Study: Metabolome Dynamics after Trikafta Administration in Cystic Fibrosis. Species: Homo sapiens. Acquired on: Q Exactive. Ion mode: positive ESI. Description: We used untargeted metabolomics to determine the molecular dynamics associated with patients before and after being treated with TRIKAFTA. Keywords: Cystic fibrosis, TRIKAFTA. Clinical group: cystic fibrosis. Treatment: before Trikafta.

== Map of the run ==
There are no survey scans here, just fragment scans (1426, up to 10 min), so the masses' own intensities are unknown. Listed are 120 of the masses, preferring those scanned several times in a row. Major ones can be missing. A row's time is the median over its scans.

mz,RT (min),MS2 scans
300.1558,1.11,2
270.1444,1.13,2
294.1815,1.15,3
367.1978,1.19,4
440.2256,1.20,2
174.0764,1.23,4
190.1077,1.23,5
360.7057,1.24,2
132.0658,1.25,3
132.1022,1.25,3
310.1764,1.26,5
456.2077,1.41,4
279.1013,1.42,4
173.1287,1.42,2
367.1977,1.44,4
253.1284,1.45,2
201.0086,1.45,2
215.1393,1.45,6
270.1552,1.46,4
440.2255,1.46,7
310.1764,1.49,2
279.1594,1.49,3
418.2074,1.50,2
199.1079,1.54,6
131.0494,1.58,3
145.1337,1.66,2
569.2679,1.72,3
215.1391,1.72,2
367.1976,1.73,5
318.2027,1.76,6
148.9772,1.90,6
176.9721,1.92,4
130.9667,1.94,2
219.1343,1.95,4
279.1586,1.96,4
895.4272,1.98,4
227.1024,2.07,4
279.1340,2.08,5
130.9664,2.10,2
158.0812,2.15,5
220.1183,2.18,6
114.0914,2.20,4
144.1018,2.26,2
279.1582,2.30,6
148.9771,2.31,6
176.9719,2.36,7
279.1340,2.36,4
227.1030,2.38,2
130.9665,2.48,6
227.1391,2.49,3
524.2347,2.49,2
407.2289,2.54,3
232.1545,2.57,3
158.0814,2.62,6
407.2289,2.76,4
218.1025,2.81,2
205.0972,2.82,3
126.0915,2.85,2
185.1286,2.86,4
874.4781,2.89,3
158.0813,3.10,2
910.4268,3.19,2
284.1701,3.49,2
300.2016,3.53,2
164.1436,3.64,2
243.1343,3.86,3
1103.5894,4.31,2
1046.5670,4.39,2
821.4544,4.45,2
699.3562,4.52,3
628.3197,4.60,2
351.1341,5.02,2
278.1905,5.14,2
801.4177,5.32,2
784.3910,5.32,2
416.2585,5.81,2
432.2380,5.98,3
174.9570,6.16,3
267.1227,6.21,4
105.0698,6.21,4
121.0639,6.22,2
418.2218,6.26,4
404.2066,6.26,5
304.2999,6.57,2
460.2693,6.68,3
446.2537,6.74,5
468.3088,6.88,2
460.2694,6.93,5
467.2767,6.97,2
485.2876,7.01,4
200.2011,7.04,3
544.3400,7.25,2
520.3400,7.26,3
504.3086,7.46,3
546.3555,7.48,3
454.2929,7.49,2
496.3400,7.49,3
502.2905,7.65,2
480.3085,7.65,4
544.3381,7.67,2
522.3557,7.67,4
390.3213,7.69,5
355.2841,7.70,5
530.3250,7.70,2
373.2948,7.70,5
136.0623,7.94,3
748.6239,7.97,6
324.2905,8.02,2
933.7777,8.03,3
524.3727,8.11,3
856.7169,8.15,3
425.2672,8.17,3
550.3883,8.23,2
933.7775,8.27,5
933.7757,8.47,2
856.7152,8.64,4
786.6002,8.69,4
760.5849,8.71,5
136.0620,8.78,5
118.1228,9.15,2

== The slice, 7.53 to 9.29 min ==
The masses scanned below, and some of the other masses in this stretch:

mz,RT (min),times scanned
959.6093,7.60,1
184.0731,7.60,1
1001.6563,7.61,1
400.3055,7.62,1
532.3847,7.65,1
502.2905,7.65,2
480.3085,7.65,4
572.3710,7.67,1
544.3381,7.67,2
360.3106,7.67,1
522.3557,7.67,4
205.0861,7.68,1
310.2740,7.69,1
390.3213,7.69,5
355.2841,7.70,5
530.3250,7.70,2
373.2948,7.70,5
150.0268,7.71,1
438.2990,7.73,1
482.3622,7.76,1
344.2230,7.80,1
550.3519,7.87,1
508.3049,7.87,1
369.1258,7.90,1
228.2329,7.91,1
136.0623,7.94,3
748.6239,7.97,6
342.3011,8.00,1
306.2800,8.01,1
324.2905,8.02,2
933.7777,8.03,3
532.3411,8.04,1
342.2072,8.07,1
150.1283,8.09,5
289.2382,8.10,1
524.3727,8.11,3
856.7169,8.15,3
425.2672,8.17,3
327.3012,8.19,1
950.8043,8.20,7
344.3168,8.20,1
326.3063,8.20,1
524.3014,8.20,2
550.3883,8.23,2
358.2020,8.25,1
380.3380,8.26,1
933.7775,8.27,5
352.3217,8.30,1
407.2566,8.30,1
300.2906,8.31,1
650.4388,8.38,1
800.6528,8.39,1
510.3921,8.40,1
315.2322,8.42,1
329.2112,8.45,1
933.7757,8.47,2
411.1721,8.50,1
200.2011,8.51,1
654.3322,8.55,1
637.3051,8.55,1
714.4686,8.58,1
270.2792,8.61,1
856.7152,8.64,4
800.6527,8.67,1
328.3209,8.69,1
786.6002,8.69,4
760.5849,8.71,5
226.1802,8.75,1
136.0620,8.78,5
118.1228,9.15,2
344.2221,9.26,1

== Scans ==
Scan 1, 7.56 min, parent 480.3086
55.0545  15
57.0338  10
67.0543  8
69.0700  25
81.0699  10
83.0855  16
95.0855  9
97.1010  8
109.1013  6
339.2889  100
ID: [M+H]+ of LPE 18:1, C23H46NO7P (rule-based lipid annotation).
Peak assignments: 339.2889 C21H39O3+ | 109.1013 C8H13+ | 97.1010 C7H13+ | 95.0855 C7H11+ | 83.0855 C6H11+ | 81.0699 C6H9+ | 69.0700 C5H9+ | 67.0543 C5H7+ | 57.0338 C3H5O+ | 55.0545 C4H7+

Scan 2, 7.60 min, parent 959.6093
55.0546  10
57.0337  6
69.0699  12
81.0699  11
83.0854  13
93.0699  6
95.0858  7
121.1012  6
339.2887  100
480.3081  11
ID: Elutes with scan 1, and the two masses fit one molecule, C23H46NO7P, as [M+H]+ there and [2M+H]+ here. Probably LPE 18:1, C23H46NO7P, as [2M+H]+. This ion alone may not settle the call. (p = 0.74).
Peak assignments: 480.3081 C23H47NO7P+ | 339.2887 C21H39O3+ | 121.1012 C9H13+ | 95.0858 C7H11+ | 93.0699 C7H9+ | 83.0854 C6H11+ | 81.0699 C6H9+ | 69.0699 C5H9+ | 57.0337 C3H5O+ | 55.0546 C4H7+

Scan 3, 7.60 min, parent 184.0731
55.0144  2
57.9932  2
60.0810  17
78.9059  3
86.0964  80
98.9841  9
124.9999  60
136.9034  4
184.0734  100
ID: C5H15NO4P, seen as [M]+; assigned to Phosphocholine, C[N+](C)(C)CCOP(=O)([O-])O. (p = 0.96).
Peak assignments: 184.0734 C5H15NO4P+ (precursor) | 124.9999 C2H6O4P+ (loss of C3H9N) | 98.9841 H4O4P+ (loss of C5H11N) | 86.0964 C5H12N+ (loss of H3PO4) | 60.0810 C3H10N+ protonated trimethylamine
Chance of each structure for C5H14NO4P [M]+: Phosphocholine, C[N+](C)(C)CCOP(=O)([O-])O: 0.96 | not listed: 0.04

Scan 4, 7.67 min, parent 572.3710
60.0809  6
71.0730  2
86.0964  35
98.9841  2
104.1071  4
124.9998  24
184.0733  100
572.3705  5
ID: [M+H]+ of LPC 22:4, C30H54NO7P (rule-based lipid annotation).
Peak assignments: 572.3705 C30H55NO7P+ (precursor) | 184.0733 C5H15NO4P+ | 124.9998 C2H6O4P+ | 86.0964 C5H12N+ | 60.0809 C3H10N+

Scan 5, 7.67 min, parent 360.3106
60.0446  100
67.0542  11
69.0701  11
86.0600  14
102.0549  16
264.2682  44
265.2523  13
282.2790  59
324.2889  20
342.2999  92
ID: [M+H]+ of Cer 20:0;O3, C20H41NO4; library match, given at the level the spectrum supports. Sum composition; the individual chains are not resolved. (ceramide).
Peak assignments: 342.2999 C20H40NO3+ (loss of H2O) | 324.2889 C20H38NO2+ (loss of 2 H2O) | 282.2790 C18H36NO+ (loss of C2H6O3) | 265.2523 C18H33O+ | 264.2682 C18H34N+ | 102.0549 C4H8NO2+ | 86.0600 C4H8NO+ | 69.0701 C5H9+ | 67.0542 C5H7+ | 60.0446 C2H6NO+

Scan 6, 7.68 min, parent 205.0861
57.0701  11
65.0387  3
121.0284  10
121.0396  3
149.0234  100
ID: Likely formula C12H12O3 ([M+H]+, ion C12H13O3+). (p = 1.00). Likely class: Benzene and substituted derivatives.
Peak assignments: 149.0234 C8H5O3+ (loss of C4H8) | 121.0284 C7H5O2+ (loss of C5H8O) | 57.0701 C4H9+
Chance of each structure for C12H14O4 [M+H-H2O]+: Monobutyl phthalate, CCCCOC(=O)c1ccccc1C(=O)O: 0.16 | Diethyl phthalate, CCOC(=O)c1ccccc1C(=O)OCC: 0.03 | not listed: 0.81

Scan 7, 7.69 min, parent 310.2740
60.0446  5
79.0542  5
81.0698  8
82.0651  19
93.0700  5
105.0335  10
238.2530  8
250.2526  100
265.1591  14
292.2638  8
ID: Likely formula C19H37NO3 ([M+H-H2O]+, ion C19H36NO2+). (p = 0.94). Likely class: Sphingolipids.
Peak assignments: 292.2638 C19H34NO+ (loss of H2O) | 250.2526 C17H32N+ (loss of C2H4O2) | 238.2530 C16H32N+ (loss of C3H4O2) | 105.0335 C7H5O+ | 93.0700 C7H9+ | 82.0651 C5H8N+ | 81.0698 C6H9+ | 79.0542 C6H7+ | 60.0446 C2H6NO+

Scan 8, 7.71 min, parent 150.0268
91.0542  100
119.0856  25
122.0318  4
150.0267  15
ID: Unknown.

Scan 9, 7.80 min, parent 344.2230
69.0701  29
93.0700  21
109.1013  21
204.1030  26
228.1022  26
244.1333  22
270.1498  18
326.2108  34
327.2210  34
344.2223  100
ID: Likely formula C21H29NO3 ([M+H]+, ion C21H30NO3+). (p = 0.92).
Peak assignments: 344.2223 C21H30NO3+ (precursor) | 326.2108 C21H28NO2+ (loss of H2O) | 270.1498 C17H20NO2+ (loss of C4H10O) | 244.1333 C15H18NO2+ | 228.1022 C14H14NO2+ | 109.1013 C8H13+ | 93.0700 C7H9+ | 69.0701 C5H9+
Chance of each structure for C21H29NO3 [M+H]+: C=C(C)C1CCC(C)=CC1c1c(O)cc(CCCCC)c(N=O)c1O: 0.25 | CCCCCC1=CC(=O)C(CC=C(C)CCC=C(C)C)=C(N=O)C1=O: 0.05 | CCCCc1cc2c(c(N)c1C(=O)O)C1C=C(C)CCC1C(C)(C)O2: 0.03 | not listed: 0.67

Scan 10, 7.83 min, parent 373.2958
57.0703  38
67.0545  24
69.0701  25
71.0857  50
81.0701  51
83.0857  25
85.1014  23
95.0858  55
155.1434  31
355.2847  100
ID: [M+H]+ of MG 18:1;O, C21H40O5. (p = 0.91).
Peak assignments: 355.2847 C21H39O4+ (loss of H2O) | 155.1434 C10H19O+ | 95.0858 C7H11+ | 85.1014 C6H13+ | 83.0857 C6H11+ | 81.0701 C6H9+ | 71.0857 C5H11+ | 69.0701 C5H9+ | 67.0545 C5H7+ | 57.0703 C4H9+

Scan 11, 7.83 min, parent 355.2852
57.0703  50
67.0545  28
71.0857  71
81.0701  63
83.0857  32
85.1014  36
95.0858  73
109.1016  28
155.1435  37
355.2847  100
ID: Elutes with scan 10, and together they fit one molecule, C21H40O5, as [M+H]+ there and [M+H-H2O]+ here. That would make the ion C21H39O4+.
Peak assignments: 355.2847 C21H39O4+ (precursor) | 155.1435 C10H19O+ | 109.1016 C8H13+ | 95.0858 C7H11+ | 85.1014 C6H13+ | 83.0857 C6H11+ | 81.0701 C6H9+ | 71.0857 C5H11+ | 67.0545 C5H7+ | 57.0703 C4H9+

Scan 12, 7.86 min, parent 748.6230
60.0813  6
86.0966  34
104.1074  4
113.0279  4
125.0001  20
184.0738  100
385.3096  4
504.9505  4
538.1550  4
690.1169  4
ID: Level 3: PC O-34:0 | C42H86NO7P | [M+H]+.
Peak assignments: 184.0738 C5H15NO4P+ | 125.0001 C2H6O4P+ | 86.0966 C5H12N+ | 60.0813 C3H10N+

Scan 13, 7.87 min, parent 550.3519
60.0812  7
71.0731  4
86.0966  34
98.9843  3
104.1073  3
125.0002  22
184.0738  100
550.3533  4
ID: Ion formula C27H53NO8P+; adduct and structure open. (p = 1.00).
Peak assignments: 550.3533 C27H53NO8P+ (precursor) | 184.0738 C5H15NO4P+ | 125.0002 C2H6O4P+ | 86.0966 C5H12N+ | 60.0812 C3H10N+

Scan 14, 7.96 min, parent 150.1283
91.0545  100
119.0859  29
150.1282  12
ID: Ion formula C10H16N+; adduct and structure open. (p = 1.00). Likely class: Benzene and substituted derivatives.
Peak assignments: 150.1282 C10H16N+ (precursor) | 119.0859 C9H11+ (loss of CH5N) | 91.0545 C7H7+ (loss of C3H9N)

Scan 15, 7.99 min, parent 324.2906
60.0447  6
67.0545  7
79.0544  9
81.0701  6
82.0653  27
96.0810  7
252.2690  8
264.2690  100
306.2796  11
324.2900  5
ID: [M+H-H2O]+ of Cer 18:1;O2/2:0, C20H39NO3; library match, given at the level the spectrum supports. (ceramide).
Peak assignments: 324.2900 C20H38NO2+ (precursor) | 306.2796 C20H36NO+ (loss of H2O) | 264.2690 C18H34N+ (loss of C2H4O2) | 252.2690 C17H34N+ (loss of C3H4O2) | 96.0810 C6H10N+ | 82.0653 C5H8N+ | 81.0701 C6H9+ | 79.0544 C6H7+ | 67.0545 C5H7+ | 60.0447 C2H6NO+

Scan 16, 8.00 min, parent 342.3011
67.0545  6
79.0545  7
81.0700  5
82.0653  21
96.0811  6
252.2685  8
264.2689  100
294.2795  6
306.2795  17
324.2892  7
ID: Elutes with scan 15, and together they fit one molecule, C20H39NO3, as [M+H-H2O]+ there and [M+H]+ here. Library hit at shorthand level: Cer 18:1;O2/2:0 | C20H39NO3 | [M+H]+. Double-bond positions are not determined.
Peak assignments: 324.2892 C20H38NO2+ (loss of H2O) | 306.2795 C20H36NO+ (loss of 2 H2O) | 294.2795 C19H36NO+ (loss of CH4O2) | 264.2689 C18H34N+ (loss of C2H6O3) | 252.2685 C17H34N+ (loss of C3H6O3) | 96.0811 C6H10N+ | 82.0653 C5H8N+ | 81.0700 C6H9+ | 79.0545 C6H7+ | 67.0545 C5H7+

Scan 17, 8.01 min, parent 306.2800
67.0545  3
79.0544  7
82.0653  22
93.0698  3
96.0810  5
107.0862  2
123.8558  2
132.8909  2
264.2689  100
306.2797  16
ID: Comes out with scan 15, and the two masses fit one molecule, C20H39NO3, as [M+H-H2O]+ there and [M+H-2H2O]+ here. That would make the ion C20H36NO+.
Peak assignments: 306.2797 C20H36NO+ (precursor) | 264.2689 C18H34N+ (loss of C2H2O) | 96.0810 C6H10N+ | 82.0653 C5H8N+ | 79.0544 C6H7+

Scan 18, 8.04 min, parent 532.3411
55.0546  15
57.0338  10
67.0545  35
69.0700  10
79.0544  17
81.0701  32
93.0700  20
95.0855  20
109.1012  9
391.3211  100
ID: lysophosphatidylethanolamine; LPE 22:3; C27H50NO7P; [M+H]+.
Peak assignments: 391.3211 C25H43O3+ | 109.1012 C8H13+ | 95.0855 C7H11+ | 93.0700 C7H9+ | 81.0701 C6H9+ | 79.0544 C6H7+ | 69.0700 C5H9+ | 67.0545 C5H7+ | 57.0338 C3H5O+ | 55.0546 C4H7+

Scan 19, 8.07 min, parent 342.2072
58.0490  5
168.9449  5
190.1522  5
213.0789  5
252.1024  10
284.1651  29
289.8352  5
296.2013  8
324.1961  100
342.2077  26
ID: Ion formula C21H28NO3+; adduct and structure open. (p = 0.95).
Peak assignments: 342.2077 C21H28NO3+ (precursor) | 324.1961 C21H26NO2+ (loss of H2O) | 296.2013 C20H26NO+ (loss of CH2O2) | 284.1651 C18H22NO2+ (loss of C3H6O)

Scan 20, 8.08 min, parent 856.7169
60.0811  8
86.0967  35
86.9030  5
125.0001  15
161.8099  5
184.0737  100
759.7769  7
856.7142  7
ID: Lipid: PC O-42:2 (C50H98NO7P, [M+H]+).
Peak assignments: 856.7142 C50H99NO7P+ (precursor) | 184.0737 C5H15NO4P+ | 125.0001 C2H6O4P+ | 86.0967 C5H12N+ | 60.0811 C3H10N+

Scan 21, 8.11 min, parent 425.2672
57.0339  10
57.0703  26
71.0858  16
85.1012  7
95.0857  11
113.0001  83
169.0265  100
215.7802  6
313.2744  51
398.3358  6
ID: [M+H]+ of C20H41O7P; a weak lead is CCCCCCCCCCCCCCCC(=O)OCC(O)COP(=O)(O)OC or something close to it. (p = 0.67). Likely class: Glycerophospholipids.
Peak assignments: 313.2744 C19H37O3+ | 169.0265 C4H10O5P+ | 113.0001 CH6O4P+ | 95.0857 C7H11+ | 85.1012 C6H13+ | 71.0858 C5H11+ | 57.0703 C4H9+ | 57.0339 C3H5O+

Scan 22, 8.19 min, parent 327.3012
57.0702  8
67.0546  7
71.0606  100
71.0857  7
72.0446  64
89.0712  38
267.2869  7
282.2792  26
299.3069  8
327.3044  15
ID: Likely formula C19H38N2O2 ([M+H]+, ion C19H39N2O2+). (p = 0.91).
Peak assignments: 327.3044 C19H39N2O2+ (precursor) | 299.3069 C18H39N2O+ (loss of CO) | 282.2792 C18H36NO+ (loss of CH3NO) | 89.0712 C3H9N2O+ | 72.0446 C3H6NO+ | 71.0857 C5H11+ | 71.0606 C3H7N2+ | 67.0546 C5H7+ | 57.0702 C4H9+
Chance of each structure for C19H38N2O2 [M+H]+: CCCCCCCCCCCCCCCC(=O)NCCNC=O (in silico): 0.07 | N-(3-amino-3-oxopropyl)hexadecanamide, CCCCCCCCCCCCCCCC(=O)NCCC(N)=O: 0.04 | not listed: 0.89

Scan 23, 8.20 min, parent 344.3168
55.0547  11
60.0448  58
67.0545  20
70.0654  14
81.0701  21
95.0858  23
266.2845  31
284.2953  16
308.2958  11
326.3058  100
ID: [M+H]+ of Cer 20:0;O2, C20H41NO3. (p = 0.92).
Peak assignments: 326.3058 C20H40NO2+ (loss of H2O) | 308.2958 C20H38NO+ (loss of 2 H2O) | 284.2953 C18H38NO+ (loss of C2H4O2) | 266.2845 C18H36N+ (loss of C2H6O3) | 95.0858 C7H11+ | 81.0701 C6H9+ | 70.0654 C4H8N+ | 67.0545 C5H7+ | 60.0448 C2H6NO+ | 55.0547 C4H7+

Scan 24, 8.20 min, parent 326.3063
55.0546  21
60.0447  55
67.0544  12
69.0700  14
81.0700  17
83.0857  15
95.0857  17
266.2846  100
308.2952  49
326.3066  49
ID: Elutes with scan 23, and together they fit one molecule, C20H41NO3, as [M+H]+ there and [M+H-H2O]+ here. So this ion is probably C20H40NO2+.
Peak assignments: 326.3066 C20H40NO2+ (precursor) | 308.2952 C20H38NO+ (loss of H2O) | 266.2846 C18H36N+ (loss of C2H4O2) | 95.0857 C7H11+ | 83.0857 C6H11+ | 81.0700 C6H9+ | 69.0700 C5H9+ | 67.0544 C5H7+ | 60.0447 C2H6NO+ | 55.0546 C4H7+

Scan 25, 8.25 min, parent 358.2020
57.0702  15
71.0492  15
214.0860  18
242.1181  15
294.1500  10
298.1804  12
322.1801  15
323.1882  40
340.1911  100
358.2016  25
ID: Ion formula C21H28NO4+; adduct and structure open. (p = 0.99).
Peak assignments: 358.2016 C21H28NO4+ (precursor) | 340.1911 C21H26NO3+ (loss of H2O) | 323.1882 C21H25NO2+• | 322.1801 C21H24NO2+ (loss of 2 H2O) | 298.1804 C19H24NO2+ (loss of C2H4O2) | 294.1500 C19H20NO2+ | 242.1181 C15H16NO2+ | 214.0860 C13H12NO2+ | 71.0492 C4H7O+ | 57.0702 C4H9+

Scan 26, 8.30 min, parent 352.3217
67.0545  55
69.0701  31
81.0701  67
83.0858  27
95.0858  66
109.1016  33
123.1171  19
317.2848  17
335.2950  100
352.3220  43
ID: Likely formula C22H38O2 ([M+NH4]+, ion C22H42NO2+). (p = 0.90). Likely class: Fatty Acyls.
Peak assignments: 352.3220 C22H42NO2+ (precursor) | 335.2950 C22H39O2+ (loss of NH3) | 317.2848 C22H37O+ (loss of H2O + NH3) | 123.1171 C9H15+ | 109.1016 C8H13+ | 95.0858 C7H11+ | 83.0858 C6H11+ | 81.0701 C6H9+ | 69.0701 C5H9+ | 67.0545 C5H7+

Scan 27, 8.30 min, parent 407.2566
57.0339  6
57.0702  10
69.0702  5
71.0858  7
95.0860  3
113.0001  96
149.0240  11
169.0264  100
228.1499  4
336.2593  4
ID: Likely formula C20H39O6P ([M+H]+, ion C20H40O6P+). (p = 0.81). Likely class: Glycerophospholipids.
Peak assignments: 169.0264 C4H10O5P+ | 149.0240 C8H5O3+ | 113.0001 CH6O4P+ | 71.0858 C5H11+ | 69.0702 C5H9+ | 57.0702 C4H9+ | 57.0339 C3H5O+
Chance of each structure: CCCCCCCCCCCCCCCC(=O)OCC1COP(=O)(OC)O1 as [M+H]+ (in silico): 0.16 | CCCCCCCCCCCCCCCC(=O)OCC(O)COP(=O)(O)OC as [M+H-H2O]+: 0.09 | not listed: 0.75

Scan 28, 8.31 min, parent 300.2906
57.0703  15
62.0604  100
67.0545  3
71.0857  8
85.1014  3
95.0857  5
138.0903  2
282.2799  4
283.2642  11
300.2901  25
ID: Palmitoylethanolamide, C18H37NO2, [M+H]+, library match (level 2). SMILES CCCCCCCCCCCCCCCC(=O)NCCO The spectrum does not place double bonds or branches. Compound class: Organic acids and derivatives / Carboximidic acids and derivatives.
Peak assignments: 300.2901 C18H38NO2+ (precursor) | 283.2642 C18H35O2+ (loss of NH3) | 282.2799 C18H36NO+ (loss of H2O) | 95.0857 C7H11+ | 85.1014 C6H13+ | 71.0857 C5H11+ | 67.0545 C5H7+ | 62.0604 C2H8NO+ | 57.0703 C4H9+

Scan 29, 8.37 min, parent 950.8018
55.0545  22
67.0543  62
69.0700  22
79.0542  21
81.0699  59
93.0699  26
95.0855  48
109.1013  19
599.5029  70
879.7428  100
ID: Best ion formula, uncertain: C57H108NO9+.
Peak assignments: 879.7428 C57H99O6+ | 109.1013 C8H13+ | 95.0855 C7H11+ | 93.0699 C7H9+ | 81.0699 C6H9+ | 79.0542 C6H7+ | 69.0700 C5H9+ | 67.0543 C5H7+ | 55.0545 C4H7+

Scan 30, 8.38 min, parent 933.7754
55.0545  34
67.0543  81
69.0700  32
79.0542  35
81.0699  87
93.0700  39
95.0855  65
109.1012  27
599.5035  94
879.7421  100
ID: Best ion formula, uncertain: C57H105O9+.
Peak assignments: 879.7421 C57H99O6+ (loss of 3 H2O) | 599.5035 C39H67O4+ | 109.1012 C8H13+ | 95.0855 C7H11+ | 93.0700 C7H9+ | 81.0699 C6H9+ | 79.0542 C6H7+ | 69.0700 C5H9+ | 67.0543 C5H7+ | 55.0545 C4H7+

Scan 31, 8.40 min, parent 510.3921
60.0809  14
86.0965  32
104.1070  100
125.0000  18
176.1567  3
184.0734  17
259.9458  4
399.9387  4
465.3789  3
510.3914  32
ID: LPC O-18:0, C26H56NO6P, [M+H]+ (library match). Class: ether lysophosphatidylcholine.
Peak assignments: 510.3914 C26H57NO6P+ (precursor) | 184.0734 C5H15NO4P+ | 125.0000 C2H6O4P+ | 104.1070 C5H14NO+ | 86.0965 C5H12N+ | 60.0809 C3H10N+

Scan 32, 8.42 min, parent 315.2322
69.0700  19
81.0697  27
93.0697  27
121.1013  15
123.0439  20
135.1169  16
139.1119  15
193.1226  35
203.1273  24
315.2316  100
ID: [M+H]+ of C21H30O2; probably delta9-Tetrahydrocannabinol, CCCCCc1cc(O)c2c(c1)OC(C)(C)C1CCC(C)=CC21 or a near isomer. (p = 0.83).
Peak assignments: 315.2316 C21H31O2+ (precursor) | 193.1226 C12H17O2+ | 139.1119 C9H15O+ | 135.1169 C10H15+ | 123.0439 C7H7O2+ | 121.1013 C9H13+ | 93.0697 C7H9+ | 81.0697 C6H9+ | 69.0700 C5H9+
Chance of each structure for C21H30O2 [M+H]+: delta9-Tetrahydrocannabinol, CCCCCc1cc(O)c2c(c1)OC(C)(C)C1CCC(C)=CC21: 0.37 | Cannabidiol, C=C(C)C1CCC(C)=CC1c1c(O)cc(CCCCC)cc1O: 0.22 | Cannabicyclol, CCCCCc1cc(O)c2c(c1)OC1(C)CCC3C1C2C3(C)C: 0.05 | CC=CC1CCC(C)=CC1c1c(O)cc(CCCCC)cc1O: 0.05 | CCCCCc1cc(O)c2c(c1)OC(C)(C)C1CCC=C(C)C21: 0.03 | not listed: 0.28

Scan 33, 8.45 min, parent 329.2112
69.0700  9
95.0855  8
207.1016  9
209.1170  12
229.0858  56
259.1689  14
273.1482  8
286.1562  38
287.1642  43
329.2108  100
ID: Ion formula C21H29O3+; adduct and structure open. (p = 0.99).
Peak assignments: 329.2108 C21H29O3+ (precursor) | 287.1642 C18H23O3+ (loss of C3H6) | 286.1562 C18H22O3+• | 273.1482 C17H21O3+ (loss of C4H8) | 259.1689 C17H23O2+ (loss of C4H6O) | 229.0858 C14H13O3+ | 209.1170 C12H17O3+ | 207.1016 C12H15O3+ | 95.0855 C7H11+ | 69.0700 C5H9+

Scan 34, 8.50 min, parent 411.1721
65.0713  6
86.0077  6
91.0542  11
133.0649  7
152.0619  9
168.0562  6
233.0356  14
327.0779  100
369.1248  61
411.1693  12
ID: [M+H]+ of C24H27O4P. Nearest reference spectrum Bis(2-isopropylphenyl) phenyl phosphate, CC(C)c1ccccc1OP(=O)(Oc1ccccc1)Oc1ccccc1C(C)C; the fit is partial, so an isomer is as likely.
Peak assignments: 411.1693 C24H28O4P+ (precursor) | 369.1248 C21H22O4P+ (loss of C3H6) | 327.0779 C18H16O4P+ (loss of C6H12) | 233.0356 C12H10O3P+ | 91.0542 C7H7+

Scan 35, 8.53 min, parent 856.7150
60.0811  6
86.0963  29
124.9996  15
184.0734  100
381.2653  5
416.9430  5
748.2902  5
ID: Level 3: PC O-42:2 | C50H98NO7P | [M+H]+.
Peak assignments: 184.0734 C5H15NO4P+ | 124.9996 C2H6O4P+ | 86.0963 C5H12N+ | 60.0811 C3H10N+

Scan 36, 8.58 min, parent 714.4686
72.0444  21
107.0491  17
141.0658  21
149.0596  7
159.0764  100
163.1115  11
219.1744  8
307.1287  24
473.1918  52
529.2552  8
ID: [M+NH4]+ of C40H60N2O8, probably Antioxidant 697, CC(C)(C)c1cc(CCC(=O)OCCNC(=O)C(=O)NCCOC(=O)CCc2cc(C(C)(C)C)c(O)c(C(C)(C)C)c2)cc(C(C)(C)C)c1O. (p = 0.81). Likely class: Carboxylic acids and derivatives.
Peak assignments: 529.2552 C28H37N2O8+ | 473.1918 C24H29N2O8+ | 307.1287 C15H19N2O5+ | 219.1744 C15H23O+ (*Cc1cc(C(C)(C)C)c(O)c(C(C)(C)C)c1) | 163.1115 C11H15O+ | 159.0764 C6H11N2O3+ | 149.0596 C9H9O2+ | 141.0658 C6H9N2O2+ | 107.0491 C7H7O+ hydroxybenzyl | 72.0444 C3H6NO+
Chance of each structure for C40H60N2O8 [M+NH4]+: Antioxidant 697, CC(C)(C)c1cc(CCC(=O)OCCNC(=O)C(=O)NCCOC(=O)CCc2cc(C(C)(C)C)c(O)c(C(C)(C)C)c2)cc(C(C)(C)C)c1O: 0.81 | not listed: 0.19

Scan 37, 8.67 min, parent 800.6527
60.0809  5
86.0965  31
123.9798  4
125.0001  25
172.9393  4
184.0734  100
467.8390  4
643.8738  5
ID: ether phosphatidylcholine; PC O-38:2; C46H90NO7P; [M+H]+.
Peak assignments: 184.0734 C5H15NO4P+ | 125.0001 C2H6O4P+ | 123.9798 CH3NO4P+ | 86.0965 C5H12N+ | 60.0809 C3H10N+

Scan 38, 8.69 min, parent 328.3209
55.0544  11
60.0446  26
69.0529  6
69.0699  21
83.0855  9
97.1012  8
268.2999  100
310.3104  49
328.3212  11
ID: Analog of N-(10-hydroxy-10-methylundecyl)acetamide (CC(=O)NCCCCCCCCCC(C)(C)O); mass difference +84.0939, +C6H12. That gives C20H41NO2 ([M+H]+). The link is tentative.
Peak assignments: 328.3212 C20H42NO2+ (precursor) | 310.3104 C20H40NO+ (loss of H2O) | 268.2999 C18H38N+ (loss of C2H4O2) | 97.1012 C7H13+ | 83.0855 C6H11+ | 69.0699 C5H9+ | 60.0446 C2H6NO+ | 55.0544 C4H7+

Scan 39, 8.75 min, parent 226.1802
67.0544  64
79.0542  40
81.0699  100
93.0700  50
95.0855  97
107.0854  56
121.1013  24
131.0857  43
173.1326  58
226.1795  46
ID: Ion formula C13H24NO2+; adduct and structure open. (p = 1.00).
Peak assignments: 226.1795 C13H24NO2+ (precursor) | 173.1326 C13H17+ (loss of 2 H2O + NH3) | 131.0857 C10H11+ | 121.1013 C9H13+ | 107.0854 C8H11+ | 95.0855 C7H11+ | 93.0700 C7H9+ | 81.0699 C6H9+ | 79.0542 C6H7+ | 67.0544 C5H7+

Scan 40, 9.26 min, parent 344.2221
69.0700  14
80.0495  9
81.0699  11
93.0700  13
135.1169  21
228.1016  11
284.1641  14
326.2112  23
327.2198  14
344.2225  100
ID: Likely formula C21H29NO3 ([M+H]+, ion C21H30NO3+). (p = 0.94).
Peak assignments: 344.2225 C21H30NO3+ (precursor) | 327.2198 C21H29NO2+• | 326.2112 C21H28NO2+ (loss of H2O) | 284.1641 C18H22NO2+ (loss of C3H8O) | 228.1016 C14H14NO2+ | 135.1169 C10H15+ | 93.0700 C7H9+ | 81.0699 C6H9+ | 80.0495 C5H6N+ | 69.0700 C5H9+
Chance of each structure for C21H29NO3 [M+H]+: C=C(C)C1CCC(C)=CC1c1c(O)cc(CCCCC)c(N=O)c1O: 0.20 | CCCCc1cc(N)c2c(c1C(=O)O)OC(C)(C)C1CCC(C)=CC21: 0.06 | CCCCc1cc2c(c(N)c1C(=O)O)C1C=C(C)CCC1C(C)(C)O2: 0.05 | not listed: 0.69

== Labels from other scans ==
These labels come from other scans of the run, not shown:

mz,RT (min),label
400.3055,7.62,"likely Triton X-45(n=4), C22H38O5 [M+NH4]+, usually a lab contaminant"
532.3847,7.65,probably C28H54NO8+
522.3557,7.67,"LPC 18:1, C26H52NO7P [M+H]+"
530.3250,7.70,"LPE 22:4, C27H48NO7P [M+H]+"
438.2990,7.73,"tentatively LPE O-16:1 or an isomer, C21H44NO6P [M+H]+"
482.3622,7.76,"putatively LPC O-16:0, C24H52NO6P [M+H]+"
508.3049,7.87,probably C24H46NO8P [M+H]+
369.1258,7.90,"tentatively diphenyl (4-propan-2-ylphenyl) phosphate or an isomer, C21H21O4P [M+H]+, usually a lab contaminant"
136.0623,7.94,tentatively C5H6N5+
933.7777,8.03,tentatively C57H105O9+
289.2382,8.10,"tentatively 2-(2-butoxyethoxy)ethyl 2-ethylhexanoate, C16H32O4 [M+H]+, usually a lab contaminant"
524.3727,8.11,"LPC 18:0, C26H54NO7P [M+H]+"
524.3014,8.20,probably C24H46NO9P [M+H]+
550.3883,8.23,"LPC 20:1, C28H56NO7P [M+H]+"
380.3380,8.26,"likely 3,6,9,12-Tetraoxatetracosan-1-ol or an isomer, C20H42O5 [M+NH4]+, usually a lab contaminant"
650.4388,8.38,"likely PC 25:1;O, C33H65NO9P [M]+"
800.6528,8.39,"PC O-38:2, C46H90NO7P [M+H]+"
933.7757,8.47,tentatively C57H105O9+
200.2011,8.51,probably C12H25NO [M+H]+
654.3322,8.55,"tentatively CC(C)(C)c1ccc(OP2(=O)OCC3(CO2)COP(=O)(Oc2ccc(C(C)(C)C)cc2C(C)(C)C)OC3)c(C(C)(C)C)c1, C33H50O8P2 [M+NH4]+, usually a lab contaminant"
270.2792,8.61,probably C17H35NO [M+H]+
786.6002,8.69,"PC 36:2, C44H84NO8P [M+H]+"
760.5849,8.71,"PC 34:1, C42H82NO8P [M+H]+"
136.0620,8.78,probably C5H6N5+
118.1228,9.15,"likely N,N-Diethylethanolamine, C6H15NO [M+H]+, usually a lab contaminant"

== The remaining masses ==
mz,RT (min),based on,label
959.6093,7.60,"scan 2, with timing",probably [2M+H]+ of the molecule that gives 480.3085 (LPE 18:1)
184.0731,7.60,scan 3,"Phosphocholine, C5H15NO4P [M]+"
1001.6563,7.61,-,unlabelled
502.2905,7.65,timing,probably [M+Na]+ of the molecule that gives 480.3085 (LPE 18:1)
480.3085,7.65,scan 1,"LPE 18:1, C23H46NO7P [M+H]+"
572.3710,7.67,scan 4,"LPC 22:4, C30H54NO7P [M+H]+"
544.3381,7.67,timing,probably [M+Na]+ of the molecule that gives 522.3557 (LPC 18:1)
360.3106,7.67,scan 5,"putatively Cer 20:0;O3, C20H41NO4 [M+H]+"
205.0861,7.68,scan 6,probably C12H12O3 [M+H]+
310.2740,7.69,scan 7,probably C19H37NO3 [M+H-H2O]+
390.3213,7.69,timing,probably [M+NH4]+ of the molecule that gives 373.2948 (MG 18:1;O)
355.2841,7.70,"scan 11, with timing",probably [M+H-H2O]+ of the molecule that gives 373.2948 (MG 18:1;O)
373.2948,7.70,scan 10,"MG 18:1;O, C21H40O5 [M+H]+"
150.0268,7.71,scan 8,unlabelled
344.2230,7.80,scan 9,probably C21H29NO3 [M+H]+
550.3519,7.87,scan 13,C27H53NO8P+
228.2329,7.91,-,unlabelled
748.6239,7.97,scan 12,"PC O-34:0, C42H86NO7P [M+H]+"
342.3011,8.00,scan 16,"putatively Cer 18:1;O2/2:0, C20H39NO3 [M+H]+"
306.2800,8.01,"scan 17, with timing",probably [M+H-2H2O]+ of the molecule that gives 342.3011 (putatively Cer 18:1;O2/2:0)
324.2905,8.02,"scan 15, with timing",probably [M+H-H2O]+ of the molecule that gives 342.3011 (putatively Cer 18:1;O2/2:0)
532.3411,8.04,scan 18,"LPE 22:3, C27H50NO7P [M+H]+"
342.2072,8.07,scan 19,C21H28NO3+
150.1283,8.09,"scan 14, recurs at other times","C10H16N+ (perhaps background, or a peak's tail)"
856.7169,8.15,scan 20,"PC O-42:2, C50H98NO7P [M+H]+"
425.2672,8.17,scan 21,"tentatively CCCCCCCCCCCCCCCC(=O)OCC(O)COP(=O)(O)OC or an isomer, C20H41O7P [M+H]+"
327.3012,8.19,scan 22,probably C19H38N2O2 [M+H]+
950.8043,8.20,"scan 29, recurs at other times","tentatively C57H108NO9+ (perhaps background, or a peak's tail)"
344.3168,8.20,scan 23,"Cer 20:0;O2, C20H41NO3 [M+H]+"
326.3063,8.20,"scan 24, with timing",probably [M+H-H2O]+ of the molecule that gives 344.3168 (Cer 20:0;O2)
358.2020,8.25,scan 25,C21H28NO4+
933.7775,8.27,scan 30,tentatively C57H105O9+
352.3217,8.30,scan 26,probably C22H38O2 [M+NH4]+
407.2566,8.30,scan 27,probably C20H39O6P [M+H]+
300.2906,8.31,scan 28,"putatively Palmitoylethanolamide or an isomer, C18H37NO2 [M+H]+"
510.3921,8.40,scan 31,"putatively LPC O-18:0, C26H56NO6P [M+H]+"
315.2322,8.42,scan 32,"likely delta9-Tetrahydrocannabinol or an isomer, C21H30O2 [M+H]+"
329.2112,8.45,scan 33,C21H29O3+
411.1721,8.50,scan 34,"tentatively Bis(2-isopropylphenyl) phenyl phosphate or an isomer, C24H27O4P [M+H]+, usually a lab contaminant"
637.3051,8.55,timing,"probably [M+H]+ of the molecule that gives 654.3322 (C33H50O8P2), usually a lab contaminant"
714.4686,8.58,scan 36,"likely Antioxidant 697, C40H60N2O8 [M+NH4]+, usually a lab contaminant"
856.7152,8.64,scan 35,"PC O-42:2, C50H98NO7P [M+H]+"
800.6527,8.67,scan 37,"PC O-38:2, C46H90NO7P [M+H]+"
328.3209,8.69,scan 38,probably C20H41NO2 [M+H]+
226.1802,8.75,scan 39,C13H24NO2+
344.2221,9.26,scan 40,probably C21H29NO3 [M+H]+

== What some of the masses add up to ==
- At 7.65 min, 3 masses probably come from one molecule, LPE 18:1 (C23H46NO7P): 480.3085 [M+H]+, 502.2905 [M+Na]+ and 959.6093 [2M+H]+.
- At 7.67 min, 2 masses probably come from one molecule, LPC 18:1 (C26H52NO7P): 522.3557 [M+H]+ and 544.3381 [M+Na]+.
- At 7.70 min, 3 masses probably come from one molecule, MG 18:1;O (C21H40O5): 373.2948 [M+H]+, 390.3213 [M+NH4]+ and 355.2841 [M+H-H2O]+.
- At 8.00 min, 3 masses probably come from one molecule, putatively Cer 18:1;O2/2:0 (C20H39NO3): 342.3011 [M+H]+, 324.2905 [M+H-H2O]+ and 306.2800 [M+H-2H2O]+.
- At 8.20 min, 2 masses probably come from one molecule, Cer 20:0;O2 (C20H41NO3): 344.3168 [M+H]+ and 326.3063 [M+H-H2O]+.
- At 8.55 min, 2 masses probably come from one molecule, tentatively CC(C)(C)c1ccc(OP2(=O)OCC3(CO2)COP(=O)(Oc2ccc(C(C)(C)C)cc2C(C)(C)C)OC3)c(C(C)(C)C)c1 (C33H50O8P2), usually a lab contaminant: 654.3322 [M+NH4]+ and 637.3051 [M+H]+.